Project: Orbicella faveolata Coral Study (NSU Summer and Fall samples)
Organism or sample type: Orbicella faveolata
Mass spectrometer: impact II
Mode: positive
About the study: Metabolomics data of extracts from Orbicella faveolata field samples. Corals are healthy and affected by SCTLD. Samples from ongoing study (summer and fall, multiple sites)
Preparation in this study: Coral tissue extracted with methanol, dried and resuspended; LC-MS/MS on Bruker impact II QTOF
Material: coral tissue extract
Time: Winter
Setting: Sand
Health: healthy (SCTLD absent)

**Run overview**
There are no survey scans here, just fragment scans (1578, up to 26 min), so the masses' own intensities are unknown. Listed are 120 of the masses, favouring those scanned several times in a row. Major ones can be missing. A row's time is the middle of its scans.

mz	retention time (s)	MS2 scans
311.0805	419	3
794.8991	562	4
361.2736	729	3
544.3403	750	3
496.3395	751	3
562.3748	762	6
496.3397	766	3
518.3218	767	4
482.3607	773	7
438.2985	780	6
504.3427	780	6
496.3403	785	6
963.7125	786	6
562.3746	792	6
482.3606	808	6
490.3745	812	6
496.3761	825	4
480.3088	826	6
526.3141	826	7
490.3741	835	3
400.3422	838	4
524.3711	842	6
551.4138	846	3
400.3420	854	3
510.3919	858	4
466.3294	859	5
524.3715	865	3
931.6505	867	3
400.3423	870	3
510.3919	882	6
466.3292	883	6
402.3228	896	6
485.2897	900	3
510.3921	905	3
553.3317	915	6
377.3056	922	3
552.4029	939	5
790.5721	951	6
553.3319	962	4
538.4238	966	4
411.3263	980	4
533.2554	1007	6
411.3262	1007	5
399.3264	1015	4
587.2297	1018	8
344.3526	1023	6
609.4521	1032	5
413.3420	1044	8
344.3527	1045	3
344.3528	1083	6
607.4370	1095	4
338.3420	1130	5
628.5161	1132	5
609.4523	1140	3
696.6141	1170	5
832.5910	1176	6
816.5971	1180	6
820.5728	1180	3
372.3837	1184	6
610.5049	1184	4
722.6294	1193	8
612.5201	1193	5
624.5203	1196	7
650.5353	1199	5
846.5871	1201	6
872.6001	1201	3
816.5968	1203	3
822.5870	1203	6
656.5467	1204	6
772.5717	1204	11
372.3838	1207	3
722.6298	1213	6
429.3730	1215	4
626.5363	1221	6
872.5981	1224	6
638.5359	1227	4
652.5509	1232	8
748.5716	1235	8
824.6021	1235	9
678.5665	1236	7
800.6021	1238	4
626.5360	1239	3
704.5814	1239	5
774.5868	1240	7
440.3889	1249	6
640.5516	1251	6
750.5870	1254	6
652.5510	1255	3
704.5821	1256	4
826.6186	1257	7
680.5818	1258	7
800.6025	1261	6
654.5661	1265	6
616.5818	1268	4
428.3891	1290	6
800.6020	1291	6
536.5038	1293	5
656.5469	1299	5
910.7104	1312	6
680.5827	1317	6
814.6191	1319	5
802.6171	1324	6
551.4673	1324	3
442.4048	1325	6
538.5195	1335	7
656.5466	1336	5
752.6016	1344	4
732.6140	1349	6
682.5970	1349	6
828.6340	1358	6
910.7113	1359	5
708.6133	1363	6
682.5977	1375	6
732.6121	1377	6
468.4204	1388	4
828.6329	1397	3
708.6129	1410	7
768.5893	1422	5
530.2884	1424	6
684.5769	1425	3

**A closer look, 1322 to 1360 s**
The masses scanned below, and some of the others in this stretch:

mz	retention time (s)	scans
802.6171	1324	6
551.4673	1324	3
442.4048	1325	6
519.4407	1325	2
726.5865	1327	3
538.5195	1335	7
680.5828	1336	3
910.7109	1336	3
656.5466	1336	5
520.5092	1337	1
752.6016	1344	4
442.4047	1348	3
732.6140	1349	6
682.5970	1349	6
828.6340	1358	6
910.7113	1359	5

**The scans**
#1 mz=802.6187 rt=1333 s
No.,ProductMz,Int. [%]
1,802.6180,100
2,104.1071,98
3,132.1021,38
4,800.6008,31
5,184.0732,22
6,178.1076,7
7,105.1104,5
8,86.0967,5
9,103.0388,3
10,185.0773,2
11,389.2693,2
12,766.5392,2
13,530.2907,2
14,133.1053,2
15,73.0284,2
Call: C48H84NO8+; most likely C48H83NO8 as [M+H]+. No structure assigned. Estimated probability 0.96. Likely class: Glycerolipids.
Peak assignments: 86.0967 = C5H12N+; 104.1071 = C5H14NO+; 132.1021 = C6H14NO2+; 178.1076 = C7H16NO4+; 802.6180 = C48H84NO8+ precursor

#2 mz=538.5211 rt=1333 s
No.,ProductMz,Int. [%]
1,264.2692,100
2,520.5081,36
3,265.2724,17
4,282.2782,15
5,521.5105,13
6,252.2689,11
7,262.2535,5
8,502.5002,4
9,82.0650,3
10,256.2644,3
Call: Lipid: Cer 18:1;O2/16:0 (C34H67NO3, [M+H]+). Double-bond positions are not determined.
Peak assignments: 252.2689 = C17H34N+; 262.2535 = C18H32N+; 264.2692 = C18H34N+; 282.2782 = C18H36NO+; 502.5002 = C34H64NO+ (loss of 2 H2O); 520.5081 = C34H66NO2+ (loss of H2O)

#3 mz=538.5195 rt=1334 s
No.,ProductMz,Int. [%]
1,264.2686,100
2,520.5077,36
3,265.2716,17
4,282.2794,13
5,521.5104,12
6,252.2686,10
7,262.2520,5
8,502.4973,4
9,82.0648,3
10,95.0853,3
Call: Lipid: Cer 18:1;O2/16:0 (C34H67NO3, [M+H]+).
Peak assignments: 252.2686 = C17H34N+; 262.2520 = C18H32N+; 264.2686 = C18H34N+; 282.2794 = C18H36NO+; 520.5077 = C34H66NO2+ (loss of H2O)

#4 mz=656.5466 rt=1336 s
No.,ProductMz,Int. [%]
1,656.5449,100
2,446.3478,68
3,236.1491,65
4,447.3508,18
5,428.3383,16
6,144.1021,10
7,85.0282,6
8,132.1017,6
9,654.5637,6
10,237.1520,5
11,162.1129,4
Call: Fragments are those of a DGTS or DGTA betaine lipid. Mass fits DGTS 28:0, C38H73NO7, as [M+H]+.
Peak assignments: 85.0282 = C4H5O2+; 132.1017 = C6H14NO2+; 144.1021 = C7H14NO2+; 162.1129 = C7H16NO3+; 236.1491 = C10H22NO5+; 428.3383 = C24H46NO5+; 446.3478 = C24H48NO6+; 656.5449 = C38H74NO7+ precursor

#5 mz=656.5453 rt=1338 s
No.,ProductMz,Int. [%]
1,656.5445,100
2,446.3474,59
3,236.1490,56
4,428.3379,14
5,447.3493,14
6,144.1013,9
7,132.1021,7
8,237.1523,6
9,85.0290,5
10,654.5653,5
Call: Level 3: DGTS 28:0 | C38H73NO7 | [M+H]+.
Peak assignments: 85.0290 = C4H5O2+; 132.1021 = C6H14NO2+; 144.1013 = C7H14NO2+; 236.1490 = C10H22NO5+; 428.3379 = C24H46NO5+; 446.3474 = C24H48NO6+; 656.5445 = C38H74NO7+ precursor

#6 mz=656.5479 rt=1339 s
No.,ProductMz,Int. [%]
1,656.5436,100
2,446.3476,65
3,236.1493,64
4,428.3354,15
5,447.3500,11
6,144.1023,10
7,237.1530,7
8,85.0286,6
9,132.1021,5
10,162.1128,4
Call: Fragments are those of a DGTS or DGTA betaine lipid. Mass fits DGTS 28:0, C38H73NO7, as [M+H]+. Sum composition; the individual chains are not resolved.
Peak assignments: 85.0286 = C4H5O2+; 132.1021 = C6H14NO2+; 144.1023 = C7H14NO2+; 162.1128 = C7H16NO3+; 236.1493 = C10H22NO5+; 428.3354 = C24H46NO5+; 446.3476 = C24H48NO6+; 656.5436 = C38H74NO7+ precursor

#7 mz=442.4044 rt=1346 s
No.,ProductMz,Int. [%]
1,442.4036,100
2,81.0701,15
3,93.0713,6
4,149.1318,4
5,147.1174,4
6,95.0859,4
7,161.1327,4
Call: Composition C30H52NO+; not identified further. Estimated probability 0.95.
Peak assignments: 81.0701 = C6H9+; 95.0859 = C7H11+; 147.1174 = C11H15+; 149.1318 = C11H17+; 161.1327 = C12H17+; 442.4036 = C30H52NO+ precursor

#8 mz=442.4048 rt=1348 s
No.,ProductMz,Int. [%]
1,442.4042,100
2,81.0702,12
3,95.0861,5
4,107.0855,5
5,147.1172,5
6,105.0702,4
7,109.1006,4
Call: Composition C30H52NO+; not identified further. Estimated probability 0.91.
Peak assignments: 81.0702 = C6H9+; 95.0861 = C7H11+; 105.0702 = C8H9+; 107.0855 = C8H11+; 109.1006 = C8H13+; 147.1172 = C11H15+; 442.4042 = C30H52NO+ precursor

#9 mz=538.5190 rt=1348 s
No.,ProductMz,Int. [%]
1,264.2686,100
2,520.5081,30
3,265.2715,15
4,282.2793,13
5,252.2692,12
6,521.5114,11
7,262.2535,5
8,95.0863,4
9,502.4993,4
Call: Fragments are those of a ceramide. Mass fits Cer 18:1;O2/16:0, C34H67NO3, as [M+H]+. Double-bond positions are not determined.
Peak assignments: 252.2692 = C17H34N+; 262.2535 = C18H32N+; 264.2686 = C18H34N+; 282.2793 = C18H36NO+; 520.5081 = C34H66NO2+ (loss of H2O)

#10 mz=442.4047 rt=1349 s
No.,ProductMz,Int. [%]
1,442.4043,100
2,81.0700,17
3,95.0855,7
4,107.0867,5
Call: Composition C30H52NO+; not identified further. Estimated probability 0.91.
Peak assignments: 81.0700 = C6H9+; 95.0855 = C7H11+; 442.4043 = C30H52NO+ precursor

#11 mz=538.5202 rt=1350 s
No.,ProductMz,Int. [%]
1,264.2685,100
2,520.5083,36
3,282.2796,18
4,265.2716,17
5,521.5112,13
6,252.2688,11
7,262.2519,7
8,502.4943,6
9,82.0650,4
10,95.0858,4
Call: The fragments point to ceramide: Cer 18:1;O2/16:0, C34H67NO3, [M+H]+.
Peak assignments: 82.0650 = C5H8N+; 252.2688 = C17H34N+; 262.2519 = C18H32N+; 264.2685 = C18H34N+; 282.2796 = C18H36NO+; 520.5083 = C34H66NO2+ (loss of H2O)

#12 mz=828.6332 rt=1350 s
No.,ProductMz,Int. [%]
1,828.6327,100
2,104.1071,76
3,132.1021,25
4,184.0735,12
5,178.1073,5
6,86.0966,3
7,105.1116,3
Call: Best ion formula, uncertain: C50H86NO8+.
Peak assignments: 86.0966 = C5H12N+; 104.1071 = C5H14NO+; 132.1021 = C6H14NO2+; 178.1073 = C7H16NO4+; 828.6327 = C50H86NO8+ precursor

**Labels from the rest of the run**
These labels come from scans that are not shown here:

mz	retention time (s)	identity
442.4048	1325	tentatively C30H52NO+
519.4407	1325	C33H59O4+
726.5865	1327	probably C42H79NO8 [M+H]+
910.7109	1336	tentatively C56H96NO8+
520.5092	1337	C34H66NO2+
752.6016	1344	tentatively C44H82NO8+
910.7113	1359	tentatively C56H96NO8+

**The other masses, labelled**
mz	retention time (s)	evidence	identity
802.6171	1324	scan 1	probably C48H83NO8 [M+H]+
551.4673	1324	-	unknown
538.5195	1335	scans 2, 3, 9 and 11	Cer 18:1;O2/16:0, C34H67NO3 [M+H]+
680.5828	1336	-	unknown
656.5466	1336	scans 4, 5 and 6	DGTS 28:0, C38H73NO7 [M+H]+
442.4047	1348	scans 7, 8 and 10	C30H52NO+
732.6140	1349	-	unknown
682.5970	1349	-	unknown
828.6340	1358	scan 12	tentatively C50H86NO8+